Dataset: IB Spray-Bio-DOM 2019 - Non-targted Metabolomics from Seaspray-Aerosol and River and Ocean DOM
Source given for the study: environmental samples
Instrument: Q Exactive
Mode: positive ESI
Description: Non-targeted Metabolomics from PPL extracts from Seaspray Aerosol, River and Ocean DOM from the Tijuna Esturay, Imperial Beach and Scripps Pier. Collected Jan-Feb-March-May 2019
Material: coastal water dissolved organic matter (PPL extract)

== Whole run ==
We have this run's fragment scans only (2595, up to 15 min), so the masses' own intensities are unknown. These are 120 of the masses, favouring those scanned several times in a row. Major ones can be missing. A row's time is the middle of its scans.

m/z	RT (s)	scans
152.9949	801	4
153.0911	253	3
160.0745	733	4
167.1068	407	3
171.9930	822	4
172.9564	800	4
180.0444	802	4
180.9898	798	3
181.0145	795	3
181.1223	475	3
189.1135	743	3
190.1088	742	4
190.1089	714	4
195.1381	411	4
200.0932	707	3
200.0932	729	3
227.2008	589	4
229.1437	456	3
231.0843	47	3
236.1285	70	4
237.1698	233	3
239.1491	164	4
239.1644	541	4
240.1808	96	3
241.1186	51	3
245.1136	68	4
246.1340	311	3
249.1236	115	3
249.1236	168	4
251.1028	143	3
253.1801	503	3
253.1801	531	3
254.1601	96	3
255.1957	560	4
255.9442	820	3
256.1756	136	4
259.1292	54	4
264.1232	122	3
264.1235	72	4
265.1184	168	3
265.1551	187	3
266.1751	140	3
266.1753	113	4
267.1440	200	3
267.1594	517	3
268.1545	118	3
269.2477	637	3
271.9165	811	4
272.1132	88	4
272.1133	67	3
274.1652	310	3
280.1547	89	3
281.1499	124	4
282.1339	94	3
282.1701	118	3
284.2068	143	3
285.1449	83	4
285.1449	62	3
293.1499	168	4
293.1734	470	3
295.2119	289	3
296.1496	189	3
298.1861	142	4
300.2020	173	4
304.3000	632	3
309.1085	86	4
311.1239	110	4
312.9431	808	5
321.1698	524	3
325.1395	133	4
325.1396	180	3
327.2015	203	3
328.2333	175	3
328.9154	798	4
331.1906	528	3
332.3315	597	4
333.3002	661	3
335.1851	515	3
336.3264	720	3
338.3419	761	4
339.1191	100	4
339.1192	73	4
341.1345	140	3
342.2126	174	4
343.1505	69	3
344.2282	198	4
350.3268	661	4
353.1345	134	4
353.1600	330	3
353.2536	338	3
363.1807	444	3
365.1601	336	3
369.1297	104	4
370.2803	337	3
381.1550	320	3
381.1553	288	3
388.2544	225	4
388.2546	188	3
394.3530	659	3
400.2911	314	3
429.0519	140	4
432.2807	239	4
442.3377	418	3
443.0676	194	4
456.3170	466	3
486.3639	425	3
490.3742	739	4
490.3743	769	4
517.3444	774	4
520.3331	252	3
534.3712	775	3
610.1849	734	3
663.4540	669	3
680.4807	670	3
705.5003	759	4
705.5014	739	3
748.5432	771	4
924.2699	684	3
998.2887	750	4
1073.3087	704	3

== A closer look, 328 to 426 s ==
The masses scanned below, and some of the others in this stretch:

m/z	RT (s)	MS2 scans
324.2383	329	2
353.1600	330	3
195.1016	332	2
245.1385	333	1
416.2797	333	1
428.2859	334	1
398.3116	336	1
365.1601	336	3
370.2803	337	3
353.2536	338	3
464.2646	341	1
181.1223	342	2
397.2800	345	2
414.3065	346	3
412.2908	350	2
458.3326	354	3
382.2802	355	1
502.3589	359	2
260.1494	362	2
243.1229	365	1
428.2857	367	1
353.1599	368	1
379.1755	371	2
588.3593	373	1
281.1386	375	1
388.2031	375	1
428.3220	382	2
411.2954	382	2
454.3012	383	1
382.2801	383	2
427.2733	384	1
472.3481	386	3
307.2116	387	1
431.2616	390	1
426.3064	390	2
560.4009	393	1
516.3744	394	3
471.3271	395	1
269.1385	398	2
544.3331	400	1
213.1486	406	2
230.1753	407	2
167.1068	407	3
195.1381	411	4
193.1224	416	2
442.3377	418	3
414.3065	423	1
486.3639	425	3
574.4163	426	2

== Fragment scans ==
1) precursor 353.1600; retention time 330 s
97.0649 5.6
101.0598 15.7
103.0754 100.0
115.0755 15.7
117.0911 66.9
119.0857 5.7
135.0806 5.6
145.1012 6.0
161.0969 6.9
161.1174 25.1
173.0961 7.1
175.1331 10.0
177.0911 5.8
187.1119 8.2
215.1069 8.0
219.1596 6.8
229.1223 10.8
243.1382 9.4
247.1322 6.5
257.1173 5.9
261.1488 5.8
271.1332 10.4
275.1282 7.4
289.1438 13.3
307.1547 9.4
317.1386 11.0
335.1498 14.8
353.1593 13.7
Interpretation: C18H25O7+; most likely C18H24O7 as [M+H]+. No structure assigned.
Fragment ions: 353.1593: precursor; 335.1498: C18H23O6+ (H2O lost); 317.1386: C18H21O5+ (2 H2O lost); 307.1547: C17H23O5+ (CH2O2 lost); 289.1438: C17H21O4+ (CH2O2 + H2O lost); 275.1282: C16H19O4+ (C2H6O3 lost); 271.1332: C17H19O3+; 261.1488: C16H21O3+ (C2H4O4 lost); 257.1173: C16H17O3+; 247.1322: C15H19O3+; 243.1382: C16H19O2+; 229.1223: C15H17O2+; 215.1069: C14H15O2+; 187.1119: C13H15O+; 177.0911: C11H13O2+; 175.1331: C9H19O3+; 173.0961: C12H13O+; 161.1174: C8H17O3+; 161.0969: C11H13O+; 145.1012: C11H13+; 135.0806: C9H11O+; 119.0857: C9H11+; 117.0911: C6H13O2+; 115.0755: C6H11O2+; 103.0754: C5H11O2+; 101.0598: C5H9O2+; 97.0649: C6H9O+

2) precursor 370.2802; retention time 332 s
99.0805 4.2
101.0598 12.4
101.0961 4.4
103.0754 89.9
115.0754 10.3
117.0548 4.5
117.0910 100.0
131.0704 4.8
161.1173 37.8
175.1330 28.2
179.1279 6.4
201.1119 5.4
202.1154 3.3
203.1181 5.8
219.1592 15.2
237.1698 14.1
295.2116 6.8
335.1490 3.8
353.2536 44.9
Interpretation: C17H40NO7+; most likely C17H36O7 as [M+NH4]+. No structure assigned. Class: Organooxygen compounds.
Fragment ions: 353.2536: C17H37O7+ (NH3 lost); 295.2116: C14H31O6+ (C3H9NO lost); 237.1698: C11H25O5+; 201.1119: C10H17O4+; 179.1279: C8H19O4+; 175.1330: C9H19O3+; 161.1173: C8H17O3+; 131.0704: C6H11O3+; 117.0910: C6H13O2+; 117.0548: C5H9O3+; 115.0754: C6H11O2+; 103.0754: C5H11O2+; 101.0961: C6H13O+; 101.0598: C5H9O2+; 99.0805: C6H11O+
Candidates for C17H36O7 [M+NH4]+, with the chance of each: CC(O)COC(C)COC(C)COC(C)COC(C)COCCO (in silico), p=7%; OCCCOCCCOCCCOCCCOCCOCCCO (in silico), p=3%; something else, p=90%

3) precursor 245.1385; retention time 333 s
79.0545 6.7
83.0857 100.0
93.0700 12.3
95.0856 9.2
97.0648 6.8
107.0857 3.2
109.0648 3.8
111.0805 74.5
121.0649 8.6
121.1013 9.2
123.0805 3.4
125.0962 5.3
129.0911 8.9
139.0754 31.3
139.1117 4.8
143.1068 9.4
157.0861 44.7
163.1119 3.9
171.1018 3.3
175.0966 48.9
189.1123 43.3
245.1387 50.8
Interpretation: Ion formula C12H21O5+; adduct and structure open.
Fragment ions: 245.1387: precursor; 189.1123: C9H17O4+ (C3H4O lost); 175.0966: C8H15O4+ (C4H6O lost); 157.0861: C8H13O3+ (C4H8O2 lost); 143.1068: C8H15O2+; 139.1117: C9H15O+; 139.0754: C8H11O2+; 129.0911: C7H13O2+; 125.0962: C8H13O+; 121.1013: C9H13+; 121.0649: C8H9O+; 111.0805: C7H11O+; 97.0648: C6H9O+; 95.0856: C7H11+; 93.0700: C7H9+; 83.0857: C6H11+; 79.0545: C6H7+

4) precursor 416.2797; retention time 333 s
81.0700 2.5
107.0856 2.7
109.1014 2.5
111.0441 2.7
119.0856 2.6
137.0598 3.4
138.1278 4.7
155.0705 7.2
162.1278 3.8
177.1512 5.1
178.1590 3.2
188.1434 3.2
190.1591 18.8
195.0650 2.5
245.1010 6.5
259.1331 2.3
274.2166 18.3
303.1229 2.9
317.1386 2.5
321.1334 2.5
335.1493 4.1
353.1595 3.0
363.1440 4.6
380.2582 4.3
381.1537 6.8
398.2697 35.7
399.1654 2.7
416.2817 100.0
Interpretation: Ion formula C25H38NO4+; adduct and structure open.
Fragment ions: 416.2817: precursor; 398.2697: C25H36NO3+ (H2O lost); 380.2582: C25H34NO2+ (2 H2O lost); 274.2166: C18H28NO+; 259.1331: C16H19O3+; 195.0650: C10H11O4+; 190.1591: C13H20N+; 188.1434: C13H18N+; 178.1590: C12H20N+; 177.1512: C12H19N+•; 162.1278: C11H16N+; 155.0705: C8H11O3+; 138.1278: C9H16N+; 137.0598: C8H9O2+; 119.0856: C9H11+; 111.0441: C6H7O2+; 109.1014: C8H13+; 107.0856: C8H11+; 81.0700: C6H9+

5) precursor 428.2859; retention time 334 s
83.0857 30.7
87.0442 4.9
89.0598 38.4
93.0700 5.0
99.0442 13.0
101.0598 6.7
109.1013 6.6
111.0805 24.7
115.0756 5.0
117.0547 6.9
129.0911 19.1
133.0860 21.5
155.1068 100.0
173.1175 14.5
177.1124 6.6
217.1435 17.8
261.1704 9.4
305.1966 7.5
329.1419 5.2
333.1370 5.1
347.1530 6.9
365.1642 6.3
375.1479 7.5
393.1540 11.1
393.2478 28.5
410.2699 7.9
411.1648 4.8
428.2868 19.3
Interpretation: C19H42NO9+; most likely C19H38O9 as [M+NH4]+. No structure assigned.
Fragment ions: 428.2868: precursor; 393.2478: C19H37O8+ (H2O + NH3 lost); 217.1435: C11H21O4+; 177.1124: C8H17O4+; 173.1175: C9H17O3+; 155.1068: C9H15O2+; 133.0860: C6H13O3+; 129.0911: C7H13O2+; 117.0547: C5H9O3+; 115.0756: C6H11O2+; 111.0805: C7H11O+; 109.1013: C8H13+; 101.0598: C5H9O2+; 99.0442: C5H7O2+; 93.0700: C7H9+; 89.0598: C4H9O2+; 87.0442: C4H7O2+; 83.0857: C6H11+

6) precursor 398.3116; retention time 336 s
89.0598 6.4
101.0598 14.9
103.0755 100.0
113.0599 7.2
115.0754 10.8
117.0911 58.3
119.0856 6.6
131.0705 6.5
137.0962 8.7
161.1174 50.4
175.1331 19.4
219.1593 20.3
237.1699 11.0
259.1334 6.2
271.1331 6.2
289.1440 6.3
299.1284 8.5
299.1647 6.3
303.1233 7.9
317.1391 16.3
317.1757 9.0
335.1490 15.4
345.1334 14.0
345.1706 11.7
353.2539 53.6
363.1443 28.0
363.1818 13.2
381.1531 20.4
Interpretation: C19H44NO7+; most likely C19H40O7 as [M+NH4]+. No structure assigned.
Fragment ions: 353.2539: C17H37O7+ (C2H7N lost); 237.1699: C11H25O5+; 175.1331: C9H19O3+; 161.1174: C8H17O3+; 137.0962: C9H13O+; 131.0705: C6H11O3+; 119.0856: C9H11+; 117.0911: C6H13O2+; 115.0754: C6H11O2+; 113.0599: C6H9O2+; 103.0755: C5H11O2+; 101.0598: C5H9O2+; 89.0598: C4H9O2+

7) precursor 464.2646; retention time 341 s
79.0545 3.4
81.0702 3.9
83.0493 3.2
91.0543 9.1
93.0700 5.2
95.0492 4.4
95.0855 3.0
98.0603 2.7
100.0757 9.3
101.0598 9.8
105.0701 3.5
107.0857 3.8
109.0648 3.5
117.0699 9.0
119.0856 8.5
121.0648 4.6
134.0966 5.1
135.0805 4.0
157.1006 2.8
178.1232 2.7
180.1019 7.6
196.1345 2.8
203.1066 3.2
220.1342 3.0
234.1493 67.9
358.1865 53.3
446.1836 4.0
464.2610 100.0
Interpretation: Formula candidates: C25H38NO7+, score 0.81. If C25H38NO7+: peaks explained: 358.1865 C17H28NO7+, 234.1493 C14H20NO2+, 220.1342 C13H18NO2+, 203.1066 C13H15O2+, 180.1019 C10H14NO2+, 178.1232 C11H16NO+, 157.1006 C12H13+, 135.0805 C9H11O+, 121.0648 C8H9O+, 119.0856 C9H11+, 117.0699 C9H9+, 109.0648 C7H9O+, 107.0857 C8H11+, 105.0701 C8H9+, 101.0598 C5H9O2+, 95.0855 C7H11+, 95.0492 C6H7O+, 93.0700 C7H9+, 91.0543 C7H7+, 83.0493 C5H7O+, 81.0702 C6H9+, 79.0545 C6H7+. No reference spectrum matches.

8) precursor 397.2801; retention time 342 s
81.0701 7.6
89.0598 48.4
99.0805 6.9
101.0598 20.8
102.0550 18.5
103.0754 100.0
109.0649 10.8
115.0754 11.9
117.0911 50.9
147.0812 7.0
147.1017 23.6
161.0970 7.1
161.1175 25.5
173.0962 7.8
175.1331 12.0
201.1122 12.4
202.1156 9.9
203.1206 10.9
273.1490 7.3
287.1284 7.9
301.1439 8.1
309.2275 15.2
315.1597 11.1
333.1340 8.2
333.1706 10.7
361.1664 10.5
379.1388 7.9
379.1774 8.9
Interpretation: C19H41O8+; most likely C19H40O8 as [M+H]+. No structure assigned.
Fragment ions: 309.2275: C15H33O6+ (C4H8O2 lost); 201.1122: C10H17O4+; 175.1331: C9H19O3+; 173.0962: C12H13O+; 161.1175: C8H17O3+; 161.0970: C11H13O+; 147.1017: C7H15O3+; 147.0812: C10H11O+; 117.0911: C6H13O2+; 115.0754: C6H11O2+; 109.0649: C7H9O+; 103.0754: C5H11O2+; 101.0598: C5H9O2+; 99.0805: C6H11O+; 89.0598: C4H9O2+; 81.0701: C6H9+

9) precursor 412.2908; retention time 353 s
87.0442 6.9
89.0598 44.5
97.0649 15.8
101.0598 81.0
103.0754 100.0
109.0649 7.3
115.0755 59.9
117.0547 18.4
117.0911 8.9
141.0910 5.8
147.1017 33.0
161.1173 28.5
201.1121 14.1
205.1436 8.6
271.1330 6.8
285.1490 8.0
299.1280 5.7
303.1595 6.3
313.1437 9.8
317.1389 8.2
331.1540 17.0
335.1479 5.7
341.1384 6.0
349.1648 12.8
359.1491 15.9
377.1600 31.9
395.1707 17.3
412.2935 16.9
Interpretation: C19H42NO8+; most likely C19H38O8 as [M+NH4]+. No structure assigned.
Fragment ions: 412.2935: precursor; 205.1436: C10H21O4+; 201.1121: C10H17O4+; 161.1173: C8H17O3+; 147.1017: C7H15O3+; 141.0910: C8H13O2+; 117.0911: C6H13O2+; 117.0547: C5H9O3+; 115.0755: C6H11O2+; 109.0649: C7H9O+; 103.0754: C5H11O2+; 101.0598: C5H9O2+; 97.0649: C6H9O+; 89.0598: C4H9O2+; 87.0442: C4H7O2+

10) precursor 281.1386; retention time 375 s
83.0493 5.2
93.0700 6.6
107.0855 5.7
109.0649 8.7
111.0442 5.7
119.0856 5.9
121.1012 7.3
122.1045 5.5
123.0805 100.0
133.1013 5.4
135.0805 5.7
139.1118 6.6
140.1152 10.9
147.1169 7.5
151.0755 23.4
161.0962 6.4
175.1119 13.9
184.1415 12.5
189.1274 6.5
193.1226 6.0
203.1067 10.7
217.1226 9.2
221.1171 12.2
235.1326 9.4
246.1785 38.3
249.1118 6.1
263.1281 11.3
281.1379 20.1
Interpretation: C15H21O5+; most likely C15H20O5 as [M+H]+. No structure assigned.
Fragment ions: 281.1379: precursor; 263.1281: C15H19O4+ (H2O lost); 249.1118: C14H17O4+ (CH4O lost); 235.1326: C14H19O3+ (CH2O2 lost); 221.1171: C13H17O3+ (C2H4O2 lost); 217.1226: C14H17O2+ (CH2O2 + H2O lost); 203.1067: C13H15O2+ (C2H6O3 lost); 193.1226: C12H17O2+ (C3H4O3 lost); 189.1274: C13H17O+ (C2H4O4 lost); 175.1119: C12H15O+; 161.0962: C11H13O+; 151.0755: C9H11O2+; 147.1169: C11H15+; 139.1118: C9H15O+; 135.0805: C9H11O+; 133.1013: C10H13+; 123.0805: C8H11O+; 121.1012: C9H13+; 119.0856: C9H11+; 111.0442: C6H7O2+; 109.0649: C7H9O+; 107.0855: C8H11+; 93.0700: C7H9+; 83.0493: C5H7O+
Candidates for C15H20O5 [M+H]+, with the chance of each: Phaseic acid, CC(C=CC1(O)C2(C)COC1(C)CC(=O)C2)=CC(=O)O, p=11%; something else, p=89%

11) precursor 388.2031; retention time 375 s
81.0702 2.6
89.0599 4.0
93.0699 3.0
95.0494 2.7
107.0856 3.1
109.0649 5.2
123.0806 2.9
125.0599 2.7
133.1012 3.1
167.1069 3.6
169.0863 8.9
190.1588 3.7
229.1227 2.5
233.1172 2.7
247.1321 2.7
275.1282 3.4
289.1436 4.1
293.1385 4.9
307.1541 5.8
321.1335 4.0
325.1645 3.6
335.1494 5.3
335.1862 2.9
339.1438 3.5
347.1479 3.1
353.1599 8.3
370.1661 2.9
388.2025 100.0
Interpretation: Fragments with one fitting formula: 169.0863 C9H13O3+, 167.1069 C10H15O2+, 133.1012 C10H13+, 125.0599 C7H9O2+, 123.0806 C8H11O+, 109.0649 C7H9O+, 107.0856 C8H11+, 95.0494 C6H7O+, 93.0699 C7H9+, 89.0599 C4H9O2+, 81.0702 C6H9+. Often a marker: 89.0599 (polyethylene glycol unit); isomers are possible. Formula: undetermined. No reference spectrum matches.

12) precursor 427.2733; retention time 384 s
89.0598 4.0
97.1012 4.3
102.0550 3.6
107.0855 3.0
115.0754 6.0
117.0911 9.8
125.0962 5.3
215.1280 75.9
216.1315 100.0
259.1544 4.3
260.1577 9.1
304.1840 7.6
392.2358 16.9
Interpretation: Losses from the precursor: H2O + NH3 to 392.2358. Fragments with one fitting formula: 125.0962 C8H13O+, 117.0911 C6H13O2+, 115.0754 C6H11O2+. Formula: undetermined. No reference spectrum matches.

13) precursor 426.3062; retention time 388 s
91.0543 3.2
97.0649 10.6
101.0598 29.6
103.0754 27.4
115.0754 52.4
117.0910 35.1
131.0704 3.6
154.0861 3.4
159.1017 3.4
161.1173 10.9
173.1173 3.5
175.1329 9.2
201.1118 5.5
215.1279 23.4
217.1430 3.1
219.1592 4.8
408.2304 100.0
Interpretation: C20H44NO8+; most likely C20H40O8 as [M+NH4]+. No structure assigned. A better scan would help confirm this.
Fragment ions: 219.1592: C11H23O4+; 215.1279: C11H19O4+; 201.1118: C10H17O4+; 175.1329: C9H19O3+; 161.1173: C8H17O3+; 117.0910: C6H13O2+; 115.0754: C6H11O2+; 103.0754: C5H11O2+; 101.0598: C5H9O2+; 97.0649: C6H9O+

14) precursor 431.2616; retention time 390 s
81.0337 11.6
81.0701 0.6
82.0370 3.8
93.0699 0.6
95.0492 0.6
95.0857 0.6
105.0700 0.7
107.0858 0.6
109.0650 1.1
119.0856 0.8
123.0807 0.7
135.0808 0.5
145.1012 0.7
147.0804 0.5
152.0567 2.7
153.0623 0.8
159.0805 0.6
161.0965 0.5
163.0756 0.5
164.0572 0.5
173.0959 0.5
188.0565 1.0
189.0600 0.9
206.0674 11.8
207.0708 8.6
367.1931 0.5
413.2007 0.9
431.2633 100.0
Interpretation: Appears at about the same time as scan 13, and the two masses fit one molecule, C20H40O8, as [M+NH4]+ there and [M+Na]+ here. That would make the ion C20H40NaO8+.

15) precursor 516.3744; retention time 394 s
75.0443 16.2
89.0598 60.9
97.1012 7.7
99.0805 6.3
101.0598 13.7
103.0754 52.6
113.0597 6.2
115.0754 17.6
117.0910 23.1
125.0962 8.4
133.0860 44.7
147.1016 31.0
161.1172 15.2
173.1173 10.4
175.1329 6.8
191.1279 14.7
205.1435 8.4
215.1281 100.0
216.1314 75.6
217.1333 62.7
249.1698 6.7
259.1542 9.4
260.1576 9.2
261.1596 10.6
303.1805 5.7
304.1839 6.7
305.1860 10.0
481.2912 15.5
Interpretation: C24H54NO10+; most likely C24H50O10 as [M+NH4]+. No structure assigned. A better scan would help confirm this.
Fragment ions: 259.1542: C13H23O5+; 249.1698: C12H25O5+; 215.1281: C11H19O4+; 205.1435: C10H21O4+; 191.1279: C9H19O4+; 175.1329: C9H19O3+; 173.1173: C9H17O3+; 161.1172: C8H17O3+; 147.1016: C7H15O3+; 133.0860: C6H13O3+; 125.0962: C8H13O+; 117.0910: C6H13O2+; 115.0754: C6H11O2+; 113.0597: C6H9O2+; 103.0754: C5H11O2+; 101.0598: C5H9O2+; 99.0805: C6H11O+; 97.1012: C7H13+; 89.0598: C4H9O2+; 75.0443: C3H7O2+

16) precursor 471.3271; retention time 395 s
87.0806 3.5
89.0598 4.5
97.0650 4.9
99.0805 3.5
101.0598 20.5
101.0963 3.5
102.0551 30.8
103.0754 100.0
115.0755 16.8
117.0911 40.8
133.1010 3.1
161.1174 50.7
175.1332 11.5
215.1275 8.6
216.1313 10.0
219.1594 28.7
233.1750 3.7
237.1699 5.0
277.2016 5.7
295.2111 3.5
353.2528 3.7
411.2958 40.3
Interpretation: Fragments with one fitting formula: 161.1174 C8H17O3+, 117.0911 C6H13O2+, 115.0755 C6H11O2+, 103.0754 C5H11O2+, 102.0551 C4H8NO2+, 101.0598 C5H9O2+. Formula: undetermined. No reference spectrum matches.

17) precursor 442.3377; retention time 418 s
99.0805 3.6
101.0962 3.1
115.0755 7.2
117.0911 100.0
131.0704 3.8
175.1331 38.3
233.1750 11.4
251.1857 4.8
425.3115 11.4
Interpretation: Tentatively PPG (7), CC(O)COC(C)COC(C)COC(C)COC(C)COC(C)COC(C)CO (C21H44O8, [M+NH4]+). Class: Organooxygen compounds.
Fragment ions: 425.3115: C21H45O8+ (NH3 lost); 251.1857: C12H27O5+; 233.1750: C12H25O4+; 175.1331: C9H19O3+; 117.0911: C6H13O2+; 115.0755: C6H11O2+
Candidates for C21H44O8 [M+NH4]+, with the chance of each: PPG (7), CC(O)COC(C)COC(C)COC(C)COC(C)COC(C)COC(C)CO, p=67%; CC(O)COCC(C)OCC(C)OCC(C)OCC(C)OCC(C)OCC(C)O, p=4%; something else, p=29%

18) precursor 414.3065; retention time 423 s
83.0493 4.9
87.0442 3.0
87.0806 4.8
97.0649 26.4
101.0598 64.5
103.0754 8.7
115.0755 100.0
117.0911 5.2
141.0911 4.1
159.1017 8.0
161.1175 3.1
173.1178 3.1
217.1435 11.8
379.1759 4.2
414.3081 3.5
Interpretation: C19H44NO8+; most likely C19H40O8 as [M+NH4]+. No structure assigned. A better scan would help confirm this.
Fragment ions: 414.3081: precursor; 217.1435: C11H21O4+; 159.1017: C8H15O3+; 141.0911: C8H13O2+; 117.0911: C6H13O2+; 115.0755: C6H11O2+; 103.0754: C5H11O2+; 101.0598: C5H9O2+; 97.0649: C6H9O+; 87.0806: C5H11O+; 83.0493: C5H7O+
Candidates for C19H40O8 [M+NH4]+, with the chance of each: CCCCOCC(C)OCCOCCOCCOCCOCCOCCO (in silico), p=7%; CCCCOCCCOCCOCCOCCOCCOCCOCCO (in silico), p=6%; something else, p=87%

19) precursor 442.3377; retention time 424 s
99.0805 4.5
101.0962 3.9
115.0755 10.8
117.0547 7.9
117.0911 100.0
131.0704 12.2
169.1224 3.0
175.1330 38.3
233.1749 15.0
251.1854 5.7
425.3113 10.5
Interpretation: Tentatively PPG (7), CC(O)COC(C)COC(C)COC(C)COC(C)COC(C)COC(C)CO (C21H44O8, [M+NH4]+). Class: Organooxygen compounds.
Fragment ions: 425.3113: C21H45O8+ (NH3 lost); 251.1854: C12H27O5+; 233.1749: C12H25O4+; 175.1330: C9H19O3+; 131.0704: C6H11O3+; 117.0911: C6H13O2+; 117.0547: C5H9O3+; 115.0755: C6H11O2+; 99.0805: C6H11O+
Candidates for C21H44O8 [M+NH4]+, with the chance of each: PPG (7), CC(O)COC(C)COC(C)COC(C)COC(C)COC(C)COC(C)CO, p=67%; CC(O)COCC(C)OCC(C)OCC(C)OCC(C)OCC(C)OCC(C)O, p=4%; something else, p=29%

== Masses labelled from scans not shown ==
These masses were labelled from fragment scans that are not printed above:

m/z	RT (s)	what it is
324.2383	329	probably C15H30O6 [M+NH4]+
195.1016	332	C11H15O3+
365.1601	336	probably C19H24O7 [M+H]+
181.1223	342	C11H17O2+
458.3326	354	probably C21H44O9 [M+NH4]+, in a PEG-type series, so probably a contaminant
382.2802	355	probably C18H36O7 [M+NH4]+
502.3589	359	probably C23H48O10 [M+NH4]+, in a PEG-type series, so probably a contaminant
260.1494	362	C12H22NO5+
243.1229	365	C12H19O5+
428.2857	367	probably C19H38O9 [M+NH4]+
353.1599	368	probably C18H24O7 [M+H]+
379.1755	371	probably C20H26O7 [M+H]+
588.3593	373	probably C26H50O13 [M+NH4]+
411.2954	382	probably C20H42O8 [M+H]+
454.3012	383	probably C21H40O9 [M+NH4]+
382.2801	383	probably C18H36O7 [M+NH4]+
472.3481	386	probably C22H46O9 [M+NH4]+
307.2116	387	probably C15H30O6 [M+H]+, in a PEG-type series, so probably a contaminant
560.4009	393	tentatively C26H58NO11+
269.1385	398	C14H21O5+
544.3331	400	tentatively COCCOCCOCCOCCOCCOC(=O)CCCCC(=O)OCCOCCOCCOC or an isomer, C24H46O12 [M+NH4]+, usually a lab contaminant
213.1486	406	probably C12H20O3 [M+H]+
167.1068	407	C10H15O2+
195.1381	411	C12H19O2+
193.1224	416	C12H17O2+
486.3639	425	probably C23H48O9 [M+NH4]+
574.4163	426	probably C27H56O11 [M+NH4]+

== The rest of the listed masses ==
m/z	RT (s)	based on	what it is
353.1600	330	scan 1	probably C18H24O7 [M+H]+
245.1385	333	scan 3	C12H21O5+
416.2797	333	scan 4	C25H38NO4+
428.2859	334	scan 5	probably C19H38O9 [M+NH4]+
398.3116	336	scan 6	probably C19H40O7 [M+NH4]+
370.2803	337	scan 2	probably C17H36O7 [M+NH4]+, in a PEG-type series, so probably a contaminant
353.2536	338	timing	probably [M+H]+ of the molecule that gives 370.2803 (C17H36O7), in a PEG-type series, so probably a contaminant
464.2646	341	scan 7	not assigned
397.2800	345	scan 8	probably C19H40O8 [M+H]+
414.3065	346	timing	probably [M+NH4]+ of the molecule that gives 397.2800 (C19H40O8)
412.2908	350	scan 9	probably C19H38O8 [M+NH4]+
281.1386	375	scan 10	probably C15H20O5 [M+H]+
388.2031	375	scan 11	not assigned
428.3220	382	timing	probably [M+NH4]+ of the molecule that gives 411.2954 (C20H42O8)
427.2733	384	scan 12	not assigned
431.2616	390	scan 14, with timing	probably [M+Na]+ of the molecule that gives 426.3064 (C20H40O8)
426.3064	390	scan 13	probably C20H40O8 [M+NH4]+
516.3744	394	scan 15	probably C24H50O10 [M+NH4]+
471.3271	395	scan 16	not assigned
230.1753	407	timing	probably [M+NH4]+ of the molecule that gives 213.1486 (C12H20O3)
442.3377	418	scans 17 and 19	tentatively PPG (7), C21H44O8 [M+NH4]+, usually a lab contaminant
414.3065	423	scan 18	probably C19H40O8 [M+NH4]+

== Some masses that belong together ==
- At 337 s, 2 masses probably come from one molecule, C17H36O7, in a PEG-type series, so probably a contaminant: 370.2803 [M+NH4]+ and 353.2536 [M+H]+.
- At 345 s, 2 masses probably come from one molecule, C19H40O8: 397.2800 [M+H]+ and 414.3065 [M+NH4]+.
- At 382 s, 2 masses probably come from one molecule, C20H42O8: 411.2954 [M+H]+ and 428.3220 [M+NH4]+.
- At 390 s, 2 masses probably come from one molecule, C20H40O8: 426.3064 [M+NH4]+ and 431.2616 [M+Na]+.
- At 406 s, 2 masses probably come from one molecule, C12H20O3: 213.1486 [M+H]+ and 230.1753 [M+NH4]+.